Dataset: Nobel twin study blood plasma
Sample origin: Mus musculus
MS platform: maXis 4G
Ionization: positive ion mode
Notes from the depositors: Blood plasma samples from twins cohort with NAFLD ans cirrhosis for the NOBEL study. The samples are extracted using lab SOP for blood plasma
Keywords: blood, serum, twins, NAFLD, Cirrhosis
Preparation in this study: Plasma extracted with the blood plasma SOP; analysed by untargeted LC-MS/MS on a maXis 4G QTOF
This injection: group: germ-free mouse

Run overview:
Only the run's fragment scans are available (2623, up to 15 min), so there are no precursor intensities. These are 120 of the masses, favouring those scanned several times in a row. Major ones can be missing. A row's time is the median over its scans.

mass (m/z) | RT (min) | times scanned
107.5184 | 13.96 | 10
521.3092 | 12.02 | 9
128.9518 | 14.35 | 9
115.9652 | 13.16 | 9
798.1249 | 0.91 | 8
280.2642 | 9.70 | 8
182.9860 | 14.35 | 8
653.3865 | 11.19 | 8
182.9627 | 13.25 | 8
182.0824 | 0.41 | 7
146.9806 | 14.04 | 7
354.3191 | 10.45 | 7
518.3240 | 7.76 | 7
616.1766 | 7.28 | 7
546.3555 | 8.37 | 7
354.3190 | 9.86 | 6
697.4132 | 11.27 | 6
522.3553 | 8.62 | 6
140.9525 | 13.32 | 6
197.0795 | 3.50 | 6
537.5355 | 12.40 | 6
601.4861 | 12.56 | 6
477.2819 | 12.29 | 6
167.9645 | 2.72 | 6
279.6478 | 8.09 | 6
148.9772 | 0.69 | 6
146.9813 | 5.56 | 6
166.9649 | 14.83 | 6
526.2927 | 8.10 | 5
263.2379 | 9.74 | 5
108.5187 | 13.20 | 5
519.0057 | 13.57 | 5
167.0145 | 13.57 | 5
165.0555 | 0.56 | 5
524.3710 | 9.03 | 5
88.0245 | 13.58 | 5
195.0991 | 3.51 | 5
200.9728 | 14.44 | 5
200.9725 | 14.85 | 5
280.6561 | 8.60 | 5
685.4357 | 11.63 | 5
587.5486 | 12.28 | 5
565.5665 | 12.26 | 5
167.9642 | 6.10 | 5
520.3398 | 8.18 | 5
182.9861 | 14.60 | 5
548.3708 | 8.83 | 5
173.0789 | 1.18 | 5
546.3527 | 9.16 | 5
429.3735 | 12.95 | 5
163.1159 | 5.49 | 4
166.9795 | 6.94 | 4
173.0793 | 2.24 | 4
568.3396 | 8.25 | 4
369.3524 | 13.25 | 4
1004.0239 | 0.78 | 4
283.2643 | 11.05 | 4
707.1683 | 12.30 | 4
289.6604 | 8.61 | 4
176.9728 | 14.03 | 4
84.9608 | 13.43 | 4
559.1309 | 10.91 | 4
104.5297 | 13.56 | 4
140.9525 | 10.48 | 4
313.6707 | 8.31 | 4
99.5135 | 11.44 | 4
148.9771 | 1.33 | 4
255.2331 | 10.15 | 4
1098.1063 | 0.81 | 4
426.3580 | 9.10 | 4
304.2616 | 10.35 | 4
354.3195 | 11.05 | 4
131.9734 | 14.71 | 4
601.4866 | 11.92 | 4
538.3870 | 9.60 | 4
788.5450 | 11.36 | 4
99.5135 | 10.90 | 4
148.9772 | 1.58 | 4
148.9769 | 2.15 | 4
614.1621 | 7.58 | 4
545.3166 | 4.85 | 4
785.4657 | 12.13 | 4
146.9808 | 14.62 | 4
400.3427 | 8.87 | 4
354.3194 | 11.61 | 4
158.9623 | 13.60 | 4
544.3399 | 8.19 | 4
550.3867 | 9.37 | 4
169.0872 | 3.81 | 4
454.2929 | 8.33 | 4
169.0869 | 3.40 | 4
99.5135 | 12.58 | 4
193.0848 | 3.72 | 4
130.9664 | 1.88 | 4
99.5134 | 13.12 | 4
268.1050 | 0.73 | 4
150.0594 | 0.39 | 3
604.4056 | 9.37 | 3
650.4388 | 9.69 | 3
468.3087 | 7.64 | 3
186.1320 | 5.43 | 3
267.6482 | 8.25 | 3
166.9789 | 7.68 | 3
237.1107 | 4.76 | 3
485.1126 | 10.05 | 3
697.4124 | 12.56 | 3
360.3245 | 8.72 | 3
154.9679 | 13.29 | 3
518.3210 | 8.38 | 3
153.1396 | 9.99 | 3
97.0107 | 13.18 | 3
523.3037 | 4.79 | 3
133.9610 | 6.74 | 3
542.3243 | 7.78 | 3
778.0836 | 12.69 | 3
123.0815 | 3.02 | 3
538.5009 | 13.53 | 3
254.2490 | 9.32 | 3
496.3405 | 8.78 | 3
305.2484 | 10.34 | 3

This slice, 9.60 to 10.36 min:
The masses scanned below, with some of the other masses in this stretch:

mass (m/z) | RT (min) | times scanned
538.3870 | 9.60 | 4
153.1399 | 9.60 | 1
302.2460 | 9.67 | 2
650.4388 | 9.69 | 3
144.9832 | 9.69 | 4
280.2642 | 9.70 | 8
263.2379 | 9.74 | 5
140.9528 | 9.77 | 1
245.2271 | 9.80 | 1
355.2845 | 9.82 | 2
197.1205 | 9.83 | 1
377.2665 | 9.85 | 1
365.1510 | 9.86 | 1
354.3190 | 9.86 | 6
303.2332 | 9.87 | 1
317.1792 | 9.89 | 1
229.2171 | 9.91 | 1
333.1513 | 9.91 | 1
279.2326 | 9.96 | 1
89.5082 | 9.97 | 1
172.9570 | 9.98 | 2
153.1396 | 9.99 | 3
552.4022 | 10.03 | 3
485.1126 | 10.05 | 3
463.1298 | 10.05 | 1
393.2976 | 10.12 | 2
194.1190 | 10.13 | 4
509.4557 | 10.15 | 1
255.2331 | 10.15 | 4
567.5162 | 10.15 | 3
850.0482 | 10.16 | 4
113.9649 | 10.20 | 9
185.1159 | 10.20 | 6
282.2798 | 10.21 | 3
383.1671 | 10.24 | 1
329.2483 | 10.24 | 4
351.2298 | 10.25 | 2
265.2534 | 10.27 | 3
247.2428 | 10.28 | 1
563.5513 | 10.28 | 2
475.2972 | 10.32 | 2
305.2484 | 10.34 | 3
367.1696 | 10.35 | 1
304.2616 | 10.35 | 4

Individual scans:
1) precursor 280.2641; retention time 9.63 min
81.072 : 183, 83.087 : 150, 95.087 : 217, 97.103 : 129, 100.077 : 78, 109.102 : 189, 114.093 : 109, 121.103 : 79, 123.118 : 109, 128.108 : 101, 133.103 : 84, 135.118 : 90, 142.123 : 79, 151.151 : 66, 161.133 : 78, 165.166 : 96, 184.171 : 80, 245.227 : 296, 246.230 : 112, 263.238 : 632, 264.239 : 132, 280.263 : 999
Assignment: The ion is C18H34NO+. A better scan would help confirm this.

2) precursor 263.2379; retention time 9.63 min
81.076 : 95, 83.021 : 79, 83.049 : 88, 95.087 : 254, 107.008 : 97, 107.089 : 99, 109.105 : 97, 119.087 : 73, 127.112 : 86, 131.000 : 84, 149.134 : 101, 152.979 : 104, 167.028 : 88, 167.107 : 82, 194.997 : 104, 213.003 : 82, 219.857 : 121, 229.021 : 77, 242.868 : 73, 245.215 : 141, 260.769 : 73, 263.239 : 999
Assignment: The ion is C18H31O+. A better scan would help confirm this.

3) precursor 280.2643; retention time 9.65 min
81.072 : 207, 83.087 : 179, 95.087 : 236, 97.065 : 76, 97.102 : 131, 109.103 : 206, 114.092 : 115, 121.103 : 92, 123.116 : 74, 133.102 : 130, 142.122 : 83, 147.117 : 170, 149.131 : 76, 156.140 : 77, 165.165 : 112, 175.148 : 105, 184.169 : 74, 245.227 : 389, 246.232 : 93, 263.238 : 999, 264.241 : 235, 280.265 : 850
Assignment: Tentative composition C18H34NO+.

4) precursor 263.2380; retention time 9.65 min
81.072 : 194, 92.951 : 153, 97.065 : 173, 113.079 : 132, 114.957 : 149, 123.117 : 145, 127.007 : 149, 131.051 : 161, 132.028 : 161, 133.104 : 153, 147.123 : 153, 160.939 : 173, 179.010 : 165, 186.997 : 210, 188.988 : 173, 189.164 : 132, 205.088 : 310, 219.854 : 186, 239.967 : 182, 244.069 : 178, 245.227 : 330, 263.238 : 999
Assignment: Tentative composition C18H31O+. A better scan would help confirm this. Some main peaks are unassigned, so the spectrum may be mixed.

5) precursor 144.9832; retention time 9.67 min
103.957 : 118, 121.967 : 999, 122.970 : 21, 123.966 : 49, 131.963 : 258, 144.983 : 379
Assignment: Tentative composition C5H2N2NaS+. The call may need more than this one scan. Some main peaks are unassigned, so the spectrum may be mixed.

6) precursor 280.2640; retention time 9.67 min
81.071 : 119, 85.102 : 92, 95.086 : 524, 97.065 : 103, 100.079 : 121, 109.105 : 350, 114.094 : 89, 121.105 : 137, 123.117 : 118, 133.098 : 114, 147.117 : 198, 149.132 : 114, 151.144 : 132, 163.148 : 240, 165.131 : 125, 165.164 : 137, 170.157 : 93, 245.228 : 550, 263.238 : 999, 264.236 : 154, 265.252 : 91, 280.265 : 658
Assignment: The ion is C18H34NO+. (p = 1.00).
Peaks: 81.071: C6H9+; 95.086: C7H11+; 97.065: C6H9O+; 123.117: C9H15+; 147.117: C11H15+; 149.132: C11H17+; 163.148: C12H19+; 165.164: C12H21+; 263.238: C18H31O+; 280.265: precursor

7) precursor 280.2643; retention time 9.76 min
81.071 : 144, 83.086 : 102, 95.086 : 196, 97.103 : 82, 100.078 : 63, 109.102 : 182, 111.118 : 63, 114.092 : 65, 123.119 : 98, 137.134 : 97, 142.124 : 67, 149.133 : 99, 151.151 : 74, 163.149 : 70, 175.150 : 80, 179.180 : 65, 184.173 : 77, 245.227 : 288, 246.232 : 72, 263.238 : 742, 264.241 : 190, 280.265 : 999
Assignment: The ion is C18H34NO+. (p = 0.97).
Peaks: 83.086: C6H11+; 95.086: C7H11+; 109.102: C8H13+; 114.092: C6H12NO+; 149.133: C11H17+; 163.149: C12H19+; 179.180: C13H23+; 245.227: C18H29+; 263.238: C18H31O+; 280.265: precursor

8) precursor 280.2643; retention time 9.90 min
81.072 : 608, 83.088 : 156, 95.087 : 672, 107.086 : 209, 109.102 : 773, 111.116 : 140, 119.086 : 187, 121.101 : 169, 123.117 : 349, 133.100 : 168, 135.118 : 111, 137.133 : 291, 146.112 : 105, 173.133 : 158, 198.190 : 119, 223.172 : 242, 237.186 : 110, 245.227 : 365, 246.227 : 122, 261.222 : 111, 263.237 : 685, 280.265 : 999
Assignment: The ion is C18H34NO+. (p = 0.98).
Peaks: 107.086: C8H11+; 109.102: C8H13+; 111.116: C8H15+; 119.086: C9H11+; 121.101: C9H13+; 123.117: C9H15+; 133.100: C10H13+; 135.118: C10H15+; 137.133: C10H17+; 245.227: C18H29+; 263.237: C18H31O+; 280.265: precursor

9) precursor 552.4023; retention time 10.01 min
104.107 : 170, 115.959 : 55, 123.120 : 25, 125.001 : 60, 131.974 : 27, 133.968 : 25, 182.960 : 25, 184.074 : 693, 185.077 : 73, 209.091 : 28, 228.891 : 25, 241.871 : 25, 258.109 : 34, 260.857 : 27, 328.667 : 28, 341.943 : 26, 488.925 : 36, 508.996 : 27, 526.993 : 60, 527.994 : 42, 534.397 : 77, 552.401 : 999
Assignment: lysophosphatidylcholine; LPC 20:0; C28H58NO7P; [M+H]+.
Peaks: 104.107: C5H14NO+; 184.074: C5H15NO4P+; 258.109: C8H21NO6P+; 552.401: precursor

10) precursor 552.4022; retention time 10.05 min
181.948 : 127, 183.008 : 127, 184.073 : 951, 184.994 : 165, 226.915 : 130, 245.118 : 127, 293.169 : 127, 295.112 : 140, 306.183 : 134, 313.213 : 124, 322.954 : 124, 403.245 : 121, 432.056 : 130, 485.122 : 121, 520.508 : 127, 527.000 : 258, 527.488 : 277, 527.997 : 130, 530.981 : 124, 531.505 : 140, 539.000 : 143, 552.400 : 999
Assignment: Lipid: LPC 20:0 (C28H58NO7P, [M+H]+). The spectrum gives chain length, not branching or attachment site.
Peaks: 184.073: C5H15NO4P+; 245.118: C15H17O3+; 306.183: C14H29NO4P+; 313.213: C14H34O5P+; 552.400: precursor

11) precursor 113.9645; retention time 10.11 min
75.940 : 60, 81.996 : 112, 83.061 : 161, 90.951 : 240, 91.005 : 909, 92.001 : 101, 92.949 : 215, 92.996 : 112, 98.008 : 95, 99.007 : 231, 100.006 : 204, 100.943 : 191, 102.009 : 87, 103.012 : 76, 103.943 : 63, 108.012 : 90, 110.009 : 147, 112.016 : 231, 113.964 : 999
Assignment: Not annotated.

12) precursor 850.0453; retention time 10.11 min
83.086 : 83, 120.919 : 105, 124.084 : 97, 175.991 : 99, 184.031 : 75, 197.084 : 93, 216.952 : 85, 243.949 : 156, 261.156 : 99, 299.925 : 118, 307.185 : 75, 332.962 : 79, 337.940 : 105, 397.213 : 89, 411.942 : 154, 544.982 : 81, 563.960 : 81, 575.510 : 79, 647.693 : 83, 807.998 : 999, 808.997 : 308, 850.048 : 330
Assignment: Neutral losses: C3H6 to 807.998.

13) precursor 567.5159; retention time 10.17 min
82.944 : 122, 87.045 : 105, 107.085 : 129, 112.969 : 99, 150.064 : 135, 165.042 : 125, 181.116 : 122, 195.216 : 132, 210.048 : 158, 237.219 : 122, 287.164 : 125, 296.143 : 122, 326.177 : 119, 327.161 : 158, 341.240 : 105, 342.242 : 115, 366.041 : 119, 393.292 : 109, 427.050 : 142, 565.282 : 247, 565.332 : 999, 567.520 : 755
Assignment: No confident match or formula.

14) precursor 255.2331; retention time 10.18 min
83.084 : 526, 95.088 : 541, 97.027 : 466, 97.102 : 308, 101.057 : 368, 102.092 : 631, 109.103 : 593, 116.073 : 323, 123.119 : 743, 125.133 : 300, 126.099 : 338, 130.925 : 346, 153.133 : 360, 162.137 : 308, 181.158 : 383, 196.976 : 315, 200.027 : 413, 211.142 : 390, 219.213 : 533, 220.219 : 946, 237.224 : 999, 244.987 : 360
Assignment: The ion is C16H31O2+. A better scan would help confirm this. Some main peaks are unassigned, so the spectrum may be mixed.

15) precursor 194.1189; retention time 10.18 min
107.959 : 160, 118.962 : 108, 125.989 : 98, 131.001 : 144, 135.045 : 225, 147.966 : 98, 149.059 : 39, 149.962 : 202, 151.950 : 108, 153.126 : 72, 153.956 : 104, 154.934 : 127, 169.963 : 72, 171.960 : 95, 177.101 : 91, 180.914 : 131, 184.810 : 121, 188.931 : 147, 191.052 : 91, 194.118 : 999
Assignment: Tentative composition C11H16NO2+. A better scan would help confirm this. Some main peaks are unassigned, so the spectrum may be mixed.

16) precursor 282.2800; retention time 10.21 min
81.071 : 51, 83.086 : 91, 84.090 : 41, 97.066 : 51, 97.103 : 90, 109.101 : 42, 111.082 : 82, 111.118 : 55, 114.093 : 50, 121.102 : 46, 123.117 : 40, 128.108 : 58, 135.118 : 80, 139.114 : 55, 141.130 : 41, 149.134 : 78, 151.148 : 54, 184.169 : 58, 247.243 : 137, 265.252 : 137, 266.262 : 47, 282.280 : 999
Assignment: Probably FA 18:1 amide, C18H35NO, as [M+H]+.

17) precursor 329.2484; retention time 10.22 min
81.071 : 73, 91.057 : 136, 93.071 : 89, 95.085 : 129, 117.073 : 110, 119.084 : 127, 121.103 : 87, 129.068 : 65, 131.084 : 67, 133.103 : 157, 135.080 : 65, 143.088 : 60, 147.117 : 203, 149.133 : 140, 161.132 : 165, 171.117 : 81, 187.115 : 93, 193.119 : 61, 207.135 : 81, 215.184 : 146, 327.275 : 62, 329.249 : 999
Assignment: The ion is C22H33O2+.

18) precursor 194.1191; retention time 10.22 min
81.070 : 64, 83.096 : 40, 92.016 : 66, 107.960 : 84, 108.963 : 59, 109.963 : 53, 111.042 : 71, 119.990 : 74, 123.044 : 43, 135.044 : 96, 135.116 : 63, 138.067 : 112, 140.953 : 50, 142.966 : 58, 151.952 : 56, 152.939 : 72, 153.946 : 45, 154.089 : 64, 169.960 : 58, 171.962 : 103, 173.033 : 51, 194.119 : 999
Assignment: Not annotated.

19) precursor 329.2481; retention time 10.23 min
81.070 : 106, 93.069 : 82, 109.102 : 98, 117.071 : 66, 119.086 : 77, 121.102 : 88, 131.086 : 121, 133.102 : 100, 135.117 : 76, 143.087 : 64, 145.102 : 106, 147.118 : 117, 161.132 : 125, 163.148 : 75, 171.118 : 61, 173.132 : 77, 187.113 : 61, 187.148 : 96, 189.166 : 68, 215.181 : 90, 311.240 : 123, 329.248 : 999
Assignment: The ion is C22H33O2+. (p = 1.00).
Peaks: 81.070: C6H9+; 93.069: C7H9+; 117.071: C9H9+; 119.086: C9H11+; 131.086: C10H11+; 135.117: C10H15+; 145.102: C11H13+; 161.132: C12H17+; 163.148: C12H19+; 173.132: C13H17+; 187.148: C14H19+; 329.248: precursor

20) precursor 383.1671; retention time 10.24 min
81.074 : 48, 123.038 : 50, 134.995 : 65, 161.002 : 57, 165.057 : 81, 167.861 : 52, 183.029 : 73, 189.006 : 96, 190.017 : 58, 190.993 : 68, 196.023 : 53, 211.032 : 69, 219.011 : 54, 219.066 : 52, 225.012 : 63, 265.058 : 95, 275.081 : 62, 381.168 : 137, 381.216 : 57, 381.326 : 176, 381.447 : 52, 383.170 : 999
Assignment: Not annotated.

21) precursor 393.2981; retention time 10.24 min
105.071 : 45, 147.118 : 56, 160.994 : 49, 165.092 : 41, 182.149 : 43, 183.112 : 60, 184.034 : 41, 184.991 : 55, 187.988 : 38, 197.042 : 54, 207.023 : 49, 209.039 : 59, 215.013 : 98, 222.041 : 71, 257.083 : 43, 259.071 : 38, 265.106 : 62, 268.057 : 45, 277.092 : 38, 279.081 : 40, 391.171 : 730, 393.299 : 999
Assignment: Tentative composition C22H42NaO4+. This ion alone may not settle the call.

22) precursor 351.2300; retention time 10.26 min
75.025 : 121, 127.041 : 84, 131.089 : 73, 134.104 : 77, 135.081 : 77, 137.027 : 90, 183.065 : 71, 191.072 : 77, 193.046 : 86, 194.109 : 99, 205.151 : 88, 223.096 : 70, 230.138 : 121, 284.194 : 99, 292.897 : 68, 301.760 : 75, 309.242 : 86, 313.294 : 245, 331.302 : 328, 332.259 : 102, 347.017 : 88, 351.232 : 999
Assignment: No confident match or formula.

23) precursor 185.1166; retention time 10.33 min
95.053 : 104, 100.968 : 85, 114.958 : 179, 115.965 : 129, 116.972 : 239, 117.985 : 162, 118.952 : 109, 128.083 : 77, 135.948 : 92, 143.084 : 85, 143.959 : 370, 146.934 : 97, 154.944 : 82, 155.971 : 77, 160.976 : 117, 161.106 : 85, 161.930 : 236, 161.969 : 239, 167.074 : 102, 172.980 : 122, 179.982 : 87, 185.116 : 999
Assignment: Tentative composition C10H17O3+. The call may need more than this one scan. Some main peaks are unassigned, so the spectrum may be mixed.

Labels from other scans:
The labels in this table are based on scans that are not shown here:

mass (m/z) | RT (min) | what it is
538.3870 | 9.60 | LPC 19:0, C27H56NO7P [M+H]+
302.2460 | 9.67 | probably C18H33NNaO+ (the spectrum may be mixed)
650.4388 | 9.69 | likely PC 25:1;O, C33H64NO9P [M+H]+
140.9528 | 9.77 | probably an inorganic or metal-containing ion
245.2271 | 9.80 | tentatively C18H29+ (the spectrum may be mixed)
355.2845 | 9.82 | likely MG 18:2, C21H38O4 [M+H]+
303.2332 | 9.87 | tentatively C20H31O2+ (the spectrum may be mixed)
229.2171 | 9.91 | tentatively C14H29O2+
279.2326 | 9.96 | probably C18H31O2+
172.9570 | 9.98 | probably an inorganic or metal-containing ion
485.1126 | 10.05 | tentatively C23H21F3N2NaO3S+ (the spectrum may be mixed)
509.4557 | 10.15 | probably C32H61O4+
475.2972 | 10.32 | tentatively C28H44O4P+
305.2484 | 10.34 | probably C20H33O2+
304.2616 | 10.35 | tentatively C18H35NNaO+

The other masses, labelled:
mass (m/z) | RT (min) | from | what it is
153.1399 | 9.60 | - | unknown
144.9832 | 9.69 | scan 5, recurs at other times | tentatively C5H2N2NaS+ (the spectrum may be mixed) (perhaps background, or a peak's tail)
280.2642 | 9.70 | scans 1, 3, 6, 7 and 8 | probably C18H34NO+
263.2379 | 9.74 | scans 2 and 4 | probably C18H31O+
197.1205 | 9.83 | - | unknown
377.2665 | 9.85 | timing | probably [M+Na]+ of the molecule that gives 355.2845 (likely MG 18:2)
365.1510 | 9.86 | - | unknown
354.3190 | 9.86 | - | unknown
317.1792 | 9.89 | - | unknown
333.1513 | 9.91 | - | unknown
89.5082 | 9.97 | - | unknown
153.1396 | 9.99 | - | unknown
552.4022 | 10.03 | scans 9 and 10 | LPC 20:0, C28H58NO7P [M+H]+
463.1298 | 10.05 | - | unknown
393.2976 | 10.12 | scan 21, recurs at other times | tentatively C22H42NaO4+ (perhaps background, or a peak's tail)
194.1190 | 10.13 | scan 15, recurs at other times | tentatively C11H16NO2+ (the spectrum may be mixed) (perhaps background, or a peak's tail)
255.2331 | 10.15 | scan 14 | probably C16H31O2+ (the spectrum may be mixed)
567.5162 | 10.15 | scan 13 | unknown
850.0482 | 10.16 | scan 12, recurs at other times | unknown (perhaps background, or a peak's tail)
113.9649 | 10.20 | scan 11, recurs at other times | unknown (perhaps background, or a peak's tail)
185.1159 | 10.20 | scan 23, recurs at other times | tentatively C10H17O3+ (the spectrum may be mixed) (perhaps background, or a peak's tail)
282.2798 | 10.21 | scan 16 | likely FA 18:1 amide, C18H35NO [M+H]+, usually a lab contaminant
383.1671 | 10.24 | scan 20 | unknown
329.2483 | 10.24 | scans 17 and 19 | probably C22H33O2+
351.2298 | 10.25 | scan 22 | unknown
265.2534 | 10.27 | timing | probably [M+H-NH3]+ of the molecule that gives 282.2798 (likely FA 18:1 amide), usually a lab contaminant
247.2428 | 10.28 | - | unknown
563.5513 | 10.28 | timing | probably [2M+H]+ of the molecule that gives 282.2798 (likely FA 18:1 amide), usually a lab contaminant
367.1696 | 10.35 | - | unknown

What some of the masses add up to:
- At 9.82 min, 2 masses probably come from one molecule, likely MG 18:2 (C21H38O4): 355.2845 [M+H]+ and 377.2665 [M+Na]+.
- At 10.21 min, 3 masses probably come from one molecule, likely FA 18:1 amide (C18H35NO), usually a lab contaminant: 282.2798 [M+H]+, 563.5513 [2M+H]+ and 265.2534 [M+H-NH3]+.